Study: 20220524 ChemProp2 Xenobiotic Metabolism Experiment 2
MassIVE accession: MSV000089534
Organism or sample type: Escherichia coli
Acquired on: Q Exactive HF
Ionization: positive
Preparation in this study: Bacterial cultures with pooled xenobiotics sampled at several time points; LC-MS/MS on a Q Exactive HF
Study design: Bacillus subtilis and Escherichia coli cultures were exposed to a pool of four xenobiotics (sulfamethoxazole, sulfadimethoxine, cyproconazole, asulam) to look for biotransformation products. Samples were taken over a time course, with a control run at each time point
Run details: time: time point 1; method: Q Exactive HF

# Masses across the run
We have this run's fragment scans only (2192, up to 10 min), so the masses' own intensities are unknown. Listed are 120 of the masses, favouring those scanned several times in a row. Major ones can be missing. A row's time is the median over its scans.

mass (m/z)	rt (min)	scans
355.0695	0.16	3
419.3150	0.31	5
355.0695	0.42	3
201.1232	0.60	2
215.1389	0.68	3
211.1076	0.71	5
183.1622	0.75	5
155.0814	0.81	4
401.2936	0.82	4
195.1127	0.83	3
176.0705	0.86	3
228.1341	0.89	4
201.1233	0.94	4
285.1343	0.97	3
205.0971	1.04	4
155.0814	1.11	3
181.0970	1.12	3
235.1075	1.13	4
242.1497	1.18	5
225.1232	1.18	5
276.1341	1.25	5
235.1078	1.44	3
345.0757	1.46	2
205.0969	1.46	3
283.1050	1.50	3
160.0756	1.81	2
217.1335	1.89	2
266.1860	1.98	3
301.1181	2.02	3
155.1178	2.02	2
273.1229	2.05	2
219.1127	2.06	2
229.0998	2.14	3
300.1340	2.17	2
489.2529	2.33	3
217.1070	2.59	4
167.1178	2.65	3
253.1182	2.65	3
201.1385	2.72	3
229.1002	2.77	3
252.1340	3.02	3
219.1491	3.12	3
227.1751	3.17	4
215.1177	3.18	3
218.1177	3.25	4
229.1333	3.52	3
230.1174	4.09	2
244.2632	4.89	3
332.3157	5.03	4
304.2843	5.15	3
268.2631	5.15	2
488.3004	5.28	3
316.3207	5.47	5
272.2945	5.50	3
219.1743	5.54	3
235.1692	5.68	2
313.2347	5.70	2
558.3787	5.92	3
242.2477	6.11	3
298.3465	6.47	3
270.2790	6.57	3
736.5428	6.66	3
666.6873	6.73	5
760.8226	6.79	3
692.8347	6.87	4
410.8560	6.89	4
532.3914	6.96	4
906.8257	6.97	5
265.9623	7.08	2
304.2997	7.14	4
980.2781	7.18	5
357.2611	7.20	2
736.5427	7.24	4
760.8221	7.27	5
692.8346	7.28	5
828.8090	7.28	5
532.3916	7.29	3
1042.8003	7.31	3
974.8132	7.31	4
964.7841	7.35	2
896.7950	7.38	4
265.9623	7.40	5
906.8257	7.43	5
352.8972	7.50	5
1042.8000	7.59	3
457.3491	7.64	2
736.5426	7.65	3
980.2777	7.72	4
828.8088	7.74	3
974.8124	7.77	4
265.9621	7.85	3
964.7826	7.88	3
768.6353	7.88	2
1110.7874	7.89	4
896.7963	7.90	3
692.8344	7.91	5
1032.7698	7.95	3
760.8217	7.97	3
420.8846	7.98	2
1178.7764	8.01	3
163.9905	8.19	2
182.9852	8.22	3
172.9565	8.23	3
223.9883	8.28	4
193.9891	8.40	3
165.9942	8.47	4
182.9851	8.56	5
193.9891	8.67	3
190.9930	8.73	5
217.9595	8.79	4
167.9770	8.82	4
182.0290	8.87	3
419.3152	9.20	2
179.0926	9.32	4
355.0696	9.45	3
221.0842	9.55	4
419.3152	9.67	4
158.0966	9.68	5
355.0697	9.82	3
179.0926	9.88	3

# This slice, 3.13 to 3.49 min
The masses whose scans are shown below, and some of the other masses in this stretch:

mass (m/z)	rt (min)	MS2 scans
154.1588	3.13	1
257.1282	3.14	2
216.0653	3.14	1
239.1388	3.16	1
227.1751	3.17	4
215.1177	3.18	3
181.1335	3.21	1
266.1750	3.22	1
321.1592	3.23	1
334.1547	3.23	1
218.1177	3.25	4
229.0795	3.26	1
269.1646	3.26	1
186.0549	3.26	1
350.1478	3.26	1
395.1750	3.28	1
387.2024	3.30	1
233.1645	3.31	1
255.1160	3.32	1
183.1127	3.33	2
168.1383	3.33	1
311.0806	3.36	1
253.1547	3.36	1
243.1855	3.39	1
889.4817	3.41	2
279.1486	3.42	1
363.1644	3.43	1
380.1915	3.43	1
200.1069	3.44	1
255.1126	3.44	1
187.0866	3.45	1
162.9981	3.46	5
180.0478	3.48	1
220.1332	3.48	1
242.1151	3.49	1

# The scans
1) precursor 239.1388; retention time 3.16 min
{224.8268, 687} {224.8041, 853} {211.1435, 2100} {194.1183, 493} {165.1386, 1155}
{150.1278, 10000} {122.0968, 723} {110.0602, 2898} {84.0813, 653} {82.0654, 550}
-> Tentative composition C12H19N2O3+. (p = 0.80).
Peak formulas, by exact mass: 82.0654: C5H8N+ (loss of C7H11NO3); 84.0813: C5H10N+ (loss of C7H9NO3); 110.0602: C6H8NO+ (loss of C6H11NO2); 122.0968: C8H12N+ (loss of C4H7NO3); 150.1278: C10H16N+ (loss of C2H3NO3); 165.1386: C10H17N2+ (loss of C2H2O3); 194.1183: C11H16NO2+ (loss of CH3NO); 211.1435: C11H19N2O2+ (loss of CO)

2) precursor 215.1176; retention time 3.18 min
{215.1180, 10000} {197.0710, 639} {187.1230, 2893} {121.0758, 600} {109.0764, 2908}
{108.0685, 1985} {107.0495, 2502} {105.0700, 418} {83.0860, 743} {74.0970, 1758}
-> Likely formula C13H14N2O ([M+H]+, ion C13H15N2O+). (p = 0.93).
Peak formulas, by exact mass: 83.0860: C6H11+ (loss of C7H4N2O); 105.0700: C8H9+ (loss of C5H6N2O); 107.0495: C7H7O+ (loss of C6H8N2); 108.0685: C6H8N2+•; 109.0764: C6H9N2+ (loss of C7H6O); 121.0758: C7H9N2+ (loss of C6H6O); 187.1230: C12H15N2+ (loss of CO); 215.1180: C13H15N2O+ precursor
Ranked candidates for C13H14N2O [M+H]+: 2-[(4-aminoanilino)methyl]phenol, Nc1ccc(NCc2ccccc2O)cc1, p=0.21; 4-[(4-aminoanilino)methyl]phenol, Nc1ccc(NCc2ccc(O)cc2)cc1, p=0.04; something else, p=0.75

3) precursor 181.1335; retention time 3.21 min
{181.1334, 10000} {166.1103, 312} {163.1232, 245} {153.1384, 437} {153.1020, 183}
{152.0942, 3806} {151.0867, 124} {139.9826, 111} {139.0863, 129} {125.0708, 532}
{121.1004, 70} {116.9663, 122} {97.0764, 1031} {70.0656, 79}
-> Composition C10H17N2O+; not identified further. (p = 1.00).
Peak formulas, by exact mass: 97.0764: C5H9N2+ (loss of C5H8O); 125.0708: C6H9N2O+ (loss of C4H8); 152.0942: C8H12N2O+•; 153.1020: C8H13N2O+ (loss of C2H4); 153.1384: C9H17N2+ (loss of CO); 163.1232: C10H15N2+ (loss of H2O); 181.1334: C10H17N2O+ precursor

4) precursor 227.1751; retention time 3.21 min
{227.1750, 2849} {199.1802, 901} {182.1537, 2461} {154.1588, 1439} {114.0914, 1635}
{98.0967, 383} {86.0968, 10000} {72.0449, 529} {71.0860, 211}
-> Composition C12H23N2O2+; not identified further. (p = 1.00).
Peak formulas, by exact mass: 72.0449: C3H6NO+ (loss of C9H17NO); 86.0968: C5H12N+ (loss of C7H11NO2); 114.0914: C6H12NO+ (loss of C6H11NO); 154.1588: C10H20N+ (loss of C2H3NO2); 182.1537: C11H20NO+ (loss of CH3NO); 199.1802: C11H23N2O+ (loss of CO); 227.1750: C12H23N2O2+ precursor

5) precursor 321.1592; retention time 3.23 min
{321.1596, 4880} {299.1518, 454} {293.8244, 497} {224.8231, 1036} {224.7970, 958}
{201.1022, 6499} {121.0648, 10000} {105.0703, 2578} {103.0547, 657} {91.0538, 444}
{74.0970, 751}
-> Composition C20H21N2O2+; not identified further. (p = 1.00).
Peak formulas, by exact mass: 74.0970: C4H12N+; 91.0538: C7H7+; 103.0547: C8H7+; 105.0703: C8H9+; 121.0648: C8H9O+; 201.1022: C12H13N2O+ (loss of C8H8O); 321.1596: C20H21N2O2+ precursor

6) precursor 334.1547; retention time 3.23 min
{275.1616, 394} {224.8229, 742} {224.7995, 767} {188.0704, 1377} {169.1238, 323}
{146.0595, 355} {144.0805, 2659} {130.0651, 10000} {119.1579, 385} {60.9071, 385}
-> [M+H]+ of C20H19N3O2; best candidate, uncertain: O=C(O)C(Cc1c[nH]c2ccccc12)NCc1c[nH]c2ccccc12. (p = 0.66).
Peak formulas, by exact mass: 130.0651: C9H8N+; 144.0805: C10H10N+ (loss of C10H10N2O2); 188.0704: C11H10NO2+ (loss of C9H10N2)
Ranked candidates for C20H19N3O2 [M+H]+: O=C(O)C(Cc1c[nH]c2ccccc12)NCc1c[nH]c2ccccc12, p=0.66; something else, p=0.34

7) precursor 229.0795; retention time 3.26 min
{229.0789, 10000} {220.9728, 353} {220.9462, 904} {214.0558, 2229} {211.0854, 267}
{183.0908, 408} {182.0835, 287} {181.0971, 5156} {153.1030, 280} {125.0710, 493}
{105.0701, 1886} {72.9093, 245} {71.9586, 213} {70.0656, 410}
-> Tentative composition C13H13N2S+. This spectrum alone may not be enough to confirm it.

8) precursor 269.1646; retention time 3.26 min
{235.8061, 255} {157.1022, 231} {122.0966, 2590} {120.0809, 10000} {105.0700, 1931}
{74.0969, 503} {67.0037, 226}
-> Likely formula C17H20N2O ([M+H]+, ion C17H21N2O+). (p = 0.99).
Peak formulas, by exact mass: 74.0969: C4H12N+ (loss of C13H9NO); 105.0700: C8H9+ (loss of C9H12N2O); 120.0809: C8H10N+ (loss of C9H11NO); 122.0966: C8H12N+ (loss of C9H9NO)
Ranked candidates for C17H20N2O [M+H]+: 2-amino-3-phenyl-N-(2-phenylethyl)propanamide, NC(Cc1ccccc1)C(=O)NCCc1ccccc1 (in silico), p=0.14; something else, p=0.86

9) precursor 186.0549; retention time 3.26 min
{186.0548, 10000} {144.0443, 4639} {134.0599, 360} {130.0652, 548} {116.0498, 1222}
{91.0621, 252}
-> Composition C11H8NO2+; not identified further. (p = 1.00).
Peak formulas, by exact mass: 116.0498: C8H6N+ (loss of C3H2O2); 130.0652: C9H8N+ (loss of C2O2); 144.0443: C9H6NO+ (loss of C2H2O); 186.0548: C11H8NO2+ precursor

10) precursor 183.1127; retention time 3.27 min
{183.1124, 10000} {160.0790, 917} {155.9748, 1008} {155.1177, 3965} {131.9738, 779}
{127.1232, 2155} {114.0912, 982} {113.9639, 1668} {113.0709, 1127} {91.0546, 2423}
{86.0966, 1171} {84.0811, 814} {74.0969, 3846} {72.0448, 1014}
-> Tentative composition C9H15N2O2+. This spectrum alone may not be enough to confirm it. (p = 0.82).
Peak formulas, by exact mass: 72.0448: C3H6NO+ (loss of C6H9NO); 74.0969: C4H12N+ (loss of C5H3NO2); 84.0811: C5H10N+ (loss of C4H5NO2); 86.0966: C5H12N+ (loss of C4H3NO2); 91.0546: C7H7+ (loss of C2H8N2O2); 113.0709: C5H9N2O+ (loss of C4H6O); 114.0912: C6H12NO+ (loss of C3H3NO); 127.1232: C7H15N2+ (loss of C2O2); 155.1177: C8H15N2O+ (loss of CO); 183.1124: C9H15N2O2+ precursor
Ranked candidates for C9H14N2O2 [M+H]+: Cyclo(dehydroala-Leu), C=C1NC(=O)C(CC(C)C)NC1=O, p=0.16; Cyclo-(dehydroAla-Ile), C=C1NC(=O)C(C(C)CC)NC1=O, p=0.03; something else, p=0.81

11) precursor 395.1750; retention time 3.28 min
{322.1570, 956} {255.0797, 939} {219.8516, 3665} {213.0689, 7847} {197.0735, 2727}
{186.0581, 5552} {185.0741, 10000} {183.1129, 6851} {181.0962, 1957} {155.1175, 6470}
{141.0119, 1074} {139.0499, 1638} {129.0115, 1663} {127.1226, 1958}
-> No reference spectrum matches. No confident formula. Small ions: 155.1175 C8H15N2O+, 139.0499 C6H7N2O2+, 127.1226 C7H15N2+.

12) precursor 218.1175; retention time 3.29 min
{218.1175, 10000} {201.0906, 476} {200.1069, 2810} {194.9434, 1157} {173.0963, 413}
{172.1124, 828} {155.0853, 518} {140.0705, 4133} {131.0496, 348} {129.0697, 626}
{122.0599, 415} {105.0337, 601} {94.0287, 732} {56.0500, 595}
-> Likely formula C13H15NO2 ([M+H]+, ion C13H16NO2+). (p = 0.96).
Peak formulas, by exact mass: 56.0500: C3H6N+ (loss of C10H10O2); 94.0287: C5H4NO+ (loss of C8H12O); 105.0337: C7H5O+ (loss of C6H11NO); 122.0599: C7H8NO+ (loss of C6H8O); 129.0697: C10H9+ (loss of C3H7NO2); 131.0496: C9H7O+ (loss of C4H9NO); 140.0705: C7H10NO2+ (loss of C6H6); 155.0853: C12H11+ (loss of CH5NO2); 172.1124: C12H14N+ (loss of CH2O2); 173.0963: C12H13O+ (loss of CH3NO); 200.1069: C13H14NO+ (loss of H2O); 201.0906: C13H13O2+ (loss of NH3); 218.1175: C13H16NO2+ precursor
Ranked candidates for C13H15NO2 [M+H]+: 3-benzoylazepan-2-one, O=C1NCCCCC1C(=O)c1ccccc1, p=0.35; 3-phenacylpiperidin-2-one, O=C(CC1CCCNC1=O)c1ccccc1 (in silico), p=0.04; something else, p=0.61

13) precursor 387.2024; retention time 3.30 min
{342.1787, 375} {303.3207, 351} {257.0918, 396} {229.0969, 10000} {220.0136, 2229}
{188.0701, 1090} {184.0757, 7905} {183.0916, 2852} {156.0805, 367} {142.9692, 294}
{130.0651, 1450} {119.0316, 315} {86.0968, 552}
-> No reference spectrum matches. Ranked ion formulas (unconfirmed): C20H27N4O4+ 0.81. Top candidate: [M+H]+ of C20H26N4O4. If C20H27N4O4+: fragments: 229.0969 C13H13N2O2+, 188.0701 C11H10NO2+, 184.0757 C12H10NO+, 183.0916 C12H11N2+, 130.0651 C9H8N+, 86.0968 C5H12N+.

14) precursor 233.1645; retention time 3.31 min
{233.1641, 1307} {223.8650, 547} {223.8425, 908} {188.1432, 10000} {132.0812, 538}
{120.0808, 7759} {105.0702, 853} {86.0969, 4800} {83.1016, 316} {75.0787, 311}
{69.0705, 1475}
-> Composition C14H21N2O+; not identified further. (p = 0.99).
Peak formulas, by exact mass: 69.0705: C5H9+ (loss of C9H12N2O); 86.0969: C5H12N+ (loss of C9H9NO); 105.0702: C8H9+ (loss of C6H12N2O); 120.0808: C8H10N+ (loss of C6H11NO); 132.0812: C9H10N+ (loss of C5H11NO); 188.1432: C13H18N+ (loss of CH3NO); 233.1641: C14H21N2O+ precursor

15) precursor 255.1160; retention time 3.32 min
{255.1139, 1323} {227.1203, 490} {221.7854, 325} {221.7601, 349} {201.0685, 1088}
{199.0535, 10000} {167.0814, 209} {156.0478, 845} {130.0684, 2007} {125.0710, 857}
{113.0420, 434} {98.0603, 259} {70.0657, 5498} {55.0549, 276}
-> Composition C12H19N2O2S+; not identified further. (p = 0.99).
Peak formulas, by exact mass: 70.0657: C4H8N+ (loss of C8H11NO2S); 113.0420: C6H9S+ (loss of C6H10N2O2); 125.0710: C6H9N2O+ (loss of C6H10OS); 130.0684: C6H12NS+ (loss of C6H7NO2); 156.0478: C7H10NOS+ (loss of C5H9NO); 199.0535: C8H11N2O2S+ (loss of C4H8); 201.0685: C8H13N2O2S+ (loss of C4H6); 255.1139: C12H19N2O2S+ precursor

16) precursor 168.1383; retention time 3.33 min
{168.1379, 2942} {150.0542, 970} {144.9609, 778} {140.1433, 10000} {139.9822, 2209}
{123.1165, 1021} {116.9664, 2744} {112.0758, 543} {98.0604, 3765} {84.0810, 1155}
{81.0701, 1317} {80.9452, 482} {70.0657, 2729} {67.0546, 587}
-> Composition C10H18NO+; not identified further. (p = 1.00).
Peak formulas, by exact mass: 67.0546: C5H7+ (loss of C5H11NO); 70.0657: C4H8N+ (loss of C6H10O); 81.0701: C6H9+ (loss of C4H9NO); 84.0810: C5H10N+ (loss of C5H8O); 98.0604: C5H8NO+ (loss of C5H10); 112.0758: C6H10NO+ (loss of C4H8); 123.1165: C9H15+ (loss of CH3NO); 140.1433: C9H18N+ (loss of CO); 168.1379: C10H18NO+ precursor

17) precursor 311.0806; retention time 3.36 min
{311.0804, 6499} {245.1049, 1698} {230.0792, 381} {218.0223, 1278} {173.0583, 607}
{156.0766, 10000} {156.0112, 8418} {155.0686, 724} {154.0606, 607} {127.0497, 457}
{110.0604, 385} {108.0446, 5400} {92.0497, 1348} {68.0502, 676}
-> [M+H]+, C12H14N4O4S, COc1cc(NS(=O)(=O)c2ccc(N)cc2)nc(OC)n1, Sulfadimethoxine [level 2] The isomer Sulfadoxine (COc1ncnc(NS(=O)(=O)c2ccc(N)cc2)c1OC) fits about as well.
Peak formulas, by exact mass: 92.0497: C6H6N+; 108.0446: C6H6NO+; 110.0604: C6H8NO+; 127.0497: C5H7N2O2+ (loss of C7H8N2O2S); 154.0606: C6H8N3O2+ (loss of C6H7NO2S); 156.0112: C6H6NO2S+ (loss of C6H9N3O2); 156.0766: C6H10N3O2+ (loss of C6H5NO2S); 218.0223: C6H8N3O4S+ (loss of C6H7N); 311.0804: C12H15N4O4S+ precursor

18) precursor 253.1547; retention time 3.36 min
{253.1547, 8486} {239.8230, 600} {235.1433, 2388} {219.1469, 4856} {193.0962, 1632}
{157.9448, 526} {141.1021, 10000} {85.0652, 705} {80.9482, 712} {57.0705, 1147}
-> Tentative composition C13H21N2O3+. This ion alone may not settle the call. (p = 0.67).
Peak formulas, by exact mass: 57.0705: C4H9+ (loss of C9H12N2O3); 85.0652: C5H9O+ (loss of C8H12N2O2); 141.1021: C7H13N2O+ (loss of C6H8O2); 253.1547: C13H21N2O3+ precursor

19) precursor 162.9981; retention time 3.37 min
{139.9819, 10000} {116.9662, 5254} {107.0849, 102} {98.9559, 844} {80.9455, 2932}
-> Likely inorganic or metal-containing ion. (p = 0.80)

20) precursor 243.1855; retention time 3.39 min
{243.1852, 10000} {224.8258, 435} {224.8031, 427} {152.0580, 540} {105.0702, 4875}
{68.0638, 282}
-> Likely formula C16H22N2 ([M+H]+, ion C16H23N2+). (p = 0.85).
Peak formulas, by exact mass: 105.0702: C8H9+ (loss of C8H14N2); 243.1852: C16H23N2+ precursor

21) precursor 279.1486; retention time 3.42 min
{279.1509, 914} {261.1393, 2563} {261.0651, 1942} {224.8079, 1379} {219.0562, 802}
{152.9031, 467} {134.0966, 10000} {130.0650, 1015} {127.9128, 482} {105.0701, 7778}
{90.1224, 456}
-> Likely 1-(1H-indol-3-yl)-2-(2-phenylethylamino)ethanone, O=C(CNCCc1ccccc1)c1c[nH]c2ccccc12 (C18H18N2O, [M+H]+). (p = 0.73).
Peak formulas, by exact mass: 105.0701: C8H9+ (*CCc1ccccc1); 130.0650: C9H8N+ indolylmethyl (quinolinium); 134.0966: C9H12N+ (*CNCCc1ccccc1); 261.1393: C18H17N2+ (loss of H2O); 279.1509: C18H19N2O+ precursor
Ranked candidates for C18H18N2O [M+H]+: 1-(1H-indol-3-yl)-2-(2-phenylethylamino)ethanone, O=C(CNCCc1ccccc1)c1c[nH]c2ccccc12, p=0.73; something else, p=0.27

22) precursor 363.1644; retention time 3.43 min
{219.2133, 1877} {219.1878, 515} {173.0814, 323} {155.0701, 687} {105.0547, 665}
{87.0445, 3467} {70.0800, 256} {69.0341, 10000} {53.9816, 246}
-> [M+H]+ of C16H26O9; best candidate, uncertain: CC(O)CC(=O)OC(C)CC(=O)OC(C)CC(=O)OC(C)CC(=O)O. (p = 0.56).
Peak formulas, by exact mass: 69.0341: C4H5O+; 87.0445: C4H7O2+; 105.0547: C4H9O3+; 155.0701: C8H11O3+
Ranked candidates for C16H26O9 [M+H]+: CC(O)CC(=O)OC(C)CC(=O)OC(C)CC(=O)OC(C)CC(=O)O, p=0.56; something else, p=0.44

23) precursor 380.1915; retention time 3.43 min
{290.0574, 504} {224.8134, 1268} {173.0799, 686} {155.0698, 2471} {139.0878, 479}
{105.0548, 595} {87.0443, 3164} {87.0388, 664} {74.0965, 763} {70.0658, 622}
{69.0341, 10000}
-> Comes out with scan 22, and together they fit one molecule, C16H26O9, as [M+H]+ there and [M+NH4]+ here. Likely CC(O)CC(=O)OC(C)CC(=O)OC(C)CC(=O)OC(C)CC(=O)O (C16H26O9, [M+NH4]+). (p = 0.76). Class: Carboxylic acids and derivatives.
Peak formulas, by exact mass: 69.0341: C4H5O+; 87.0443: C4H7O2+; 105.0548: C4H9O3+; 155.0698: C8H11O3+
Ranked candidates for C16H26O9 [M+NH4]+: CC(O)CC(=O)OC(C)CC(=O)OC(C)CC(=O)OC(C)CC(=O)O, p=0.76; something else, p=0.24

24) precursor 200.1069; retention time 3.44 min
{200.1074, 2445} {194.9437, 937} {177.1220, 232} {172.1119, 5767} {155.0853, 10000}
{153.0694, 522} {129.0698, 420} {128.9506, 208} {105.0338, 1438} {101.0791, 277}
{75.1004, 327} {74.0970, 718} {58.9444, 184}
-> Composition C13H14NO+; not identified further. (p = 0.99).
Peak formulas, by exact mass: 105.0338: C7H5O+ (loss of C6H9N); 129.0698: C10H9+ (loss of C3H5NO); 153.0694: C12H9+ (loss of CH5NO); 155.0853: C12H11+ (loss of CH3NO); 172.1119: C12H14N+ (loss of CO); 200.1074: C13H14NO+ precursor

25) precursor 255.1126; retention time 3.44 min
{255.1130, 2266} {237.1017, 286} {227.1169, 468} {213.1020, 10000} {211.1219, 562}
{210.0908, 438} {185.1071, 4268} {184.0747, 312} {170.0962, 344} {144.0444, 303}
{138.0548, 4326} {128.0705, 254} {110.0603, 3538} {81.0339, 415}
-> Composition C15H15N2O2+; not identified further. (p = 0.99).
Peak formulas, by exact mass: 81.0339: C5H5O+ (loss of C10H10N2O); 110.0603: C6H8NO+ (loss of C9H7NO); 138.0548: C7H8NO2+ (loss of C8H7N); 185.1071: C12H13N2+ (loss of C3H2O2); 210.0908: C14H12NO+ (loss of CH3NO); 213.1020: C13H13N2O+ (loss of C2H2O); 255.1130: C15H15N2O2+ precursor
Ranked candidates for C15H14N2O2 [M+H]+: 3-[2-(1H-indol-3-yl)-2-oxoethylidene]piperidin-2-one, O=C1NCCCC1=CC(=O)c1c[nH]c2ccccc12, p=0.25; something else, p=0.75

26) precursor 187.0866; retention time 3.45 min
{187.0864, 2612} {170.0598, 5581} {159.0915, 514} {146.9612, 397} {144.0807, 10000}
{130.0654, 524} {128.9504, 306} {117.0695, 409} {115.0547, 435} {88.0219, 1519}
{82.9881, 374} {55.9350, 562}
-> Likely formula C11H10N2O ([M+H]+, ion C11H11N2O+). (p = 0.92).
Peak formulas, by exact mass: 115.0547: C9H7+ (loss of C2H4N2O); 117.0695: C9H9+ (loss of C2H2N2O); 130.0654: C9H8N+ (loss of C2H3NO); 144.0807: C10H10N+ (loss of HNCO); 159.0915: C10H11N2+ (loss of CO); 170.0598: C11H8NO+ (loss of NH3); 187.0864: C11H11N2O+ precursor
Ranked candidates for C11H10N2O [M+H]+: 3,9-dihydro-2H-pyrido[3,4-b]indol-1-ol, OC1=c2[nH]c3ccccc3c2=CCN1, p=0.22; 1,2,4,9-tetrahydropyrido[3,4-b]indol-3-one, O=C1Cc2c([nH]c3ccccc23)CN1, p=0.03; something else, p=0.75

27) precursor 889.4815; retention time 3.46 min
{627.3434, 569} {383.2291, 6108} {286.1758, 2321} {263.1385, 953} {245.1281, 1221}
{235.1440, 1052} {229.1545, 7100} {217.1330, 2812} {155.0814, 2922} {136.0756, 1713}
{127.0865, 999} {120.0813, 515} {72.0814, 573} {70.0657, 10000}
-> Tentatively CCC(C)C(NC(=O)C1CCCN1C(=O)CNC(=O)C1CCCN1C(=O)C(Cc1ccccc1)NC(=O)C1CCCN1C(=O)C(Cc1ccc(O)cc1)NC(=O)C(N)C(C)C)C(=O)O or a related isomer (C46H64N8O10, [M+H]+). (p = 0.52). Class: Carboxylic acids and derivatives.
Peak formulas, by exact mass: 70.0657: C4H8N+; 72.0814: C4H10N+; 120.0813: C8H10N+; 127.0865: C6H11N2O+; 136.0756: C8H10NO+; 155.0814: C7H11N2O2+; 217.1330: C13H17N2O+; 229.1545: C11H21N2O3+; 235.1440: C13H19N2O2+; 245.1281: C14H17N2O2+; 263.1385: C14H19N2O3+; 286.1758: C13H24N3O4+; 383.2291: C18H31N4O5+; 627.3434: C38H47N2O6+
Ranked candidates for C46H64N8O10 [M+H]+: CCC(C)C(NC(=O)C1CCCN1C(=O)CNC(=O)C1CCCN1C(=O)C(Cc1ccccc1)NC(=O)C1CCCN1C(=O)C(Cc1ccc(O)cc1)NC(=O)C(N)C(C)C)C(=O)O, p=0.23; CCC(C)C(NC(=O)C1CCCN1C(=O)CNC(=O)C1CCCN1C(=O)C(Cc1ccccc1)NC(=O)C1CCCN1C(=O)C(NC(=O)C(N)Cc1ccc(O)cc1)C(C)C)C(=O)O (in silico), p=0.03; something else, p=0.74

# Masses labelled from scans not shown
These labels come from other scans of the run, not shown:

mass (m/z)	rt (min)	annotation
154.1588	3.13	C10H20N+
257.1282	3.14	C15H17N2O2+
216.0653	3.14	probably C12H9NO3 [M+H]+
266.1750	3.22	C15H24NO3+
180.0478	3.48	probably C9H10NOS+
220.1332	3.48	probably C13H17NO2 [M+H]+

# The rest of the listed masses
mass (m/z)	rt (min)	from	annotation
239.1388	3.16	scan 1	tentatively C12H19N2O3+
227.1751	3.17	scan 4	C12H23N2O2+
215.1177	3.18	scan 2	probably C13H14N2O [M+H]+
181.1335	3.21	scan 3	C10H17N2O+
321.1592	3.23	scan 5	C20H21N2O2+
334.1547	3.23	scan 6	tentatively O=C(O)C(Cc1c[nH]c2ccccc12)NCc1c[nH]c2ccccc12, C20H19N3O2 [M+H]+
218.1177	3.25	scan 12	probably C13H15NO2 [M+H]+
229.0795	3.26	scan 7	tentatively C13H13N2S+
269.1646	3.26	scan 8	probably C17H20N2O [M+H]+
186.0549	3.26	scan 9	C11H8NO2+
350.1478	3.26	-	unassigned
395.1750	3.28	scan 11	unassigned
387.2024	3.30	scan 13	unassigned
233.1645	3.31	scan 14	C14H21N2O+
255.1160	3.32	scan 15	C12H19N2O2S+
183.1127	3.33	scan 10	tentatively C9H15N2O2+
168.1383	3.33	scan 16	C10H18NO+
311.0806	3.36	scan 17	putatively Sulfadimethoxine or an isomer, C12H14N4O4S [M+H]+, often an added standard
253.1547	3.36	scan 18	tentatively C13H21N2O3+
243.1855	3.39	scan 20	probably C16H22N2 [M+H]+
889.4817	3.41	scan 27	tentatively CCC(C)C(NC(=O)C1CCCN1C(=O)CNC(=O)C1CCCN1C(=O)C(Cc1ccccc1)NC(=O)C1CCCN1C(=O)C(Cc1ccc(O)cc1)NC(=O)C(N)C(C)C)C(=O)O or an isomer, C46H64N8O10 [M+H]+
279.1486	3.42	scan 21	likely 1-(1H-indol-3-yl)-2-(2-phenylethylamino)ethanone, C18H18N2O [M+H]+
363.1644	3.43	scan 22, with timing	probably [M+H]+ of the molecule that gives 380.1915 (C16H26O9)
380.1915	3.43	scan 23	likely CC(O)CC(=O)OC(C)CC(=O)OC(C)CC(=O)OC(C)CC(=O)O, C16H26O9 [M+NH4]+
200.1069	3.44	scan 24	C13H14NO+
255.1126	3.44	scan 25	C15H15N2O2+
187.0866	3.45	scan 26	probably C11H10N2O [M+H]+
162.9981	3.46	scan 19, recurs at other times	probably an inorganic or metal-containing ion (perhaps background, or a peak's tail)
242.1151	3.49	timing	probably [M+Na]+ of the molecule that gives 220.1332 (C13H17NO2)

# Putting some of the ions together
- At 3.43 min, 2 masses probably come from one molecule, likely CC(O)CC(=O)OC(C)CC(=O)OC(C)CC(=O)OC(C)CC(=O)O (C16H26O9): 380.1915 [M+NH4]+ and 363.1644 [M+H]+.
- At 3.48 min, 2 masses probably come from one molecule, C13H17NO2: 220.1332 [M+H]+ and 242.1151 [M+Na]+.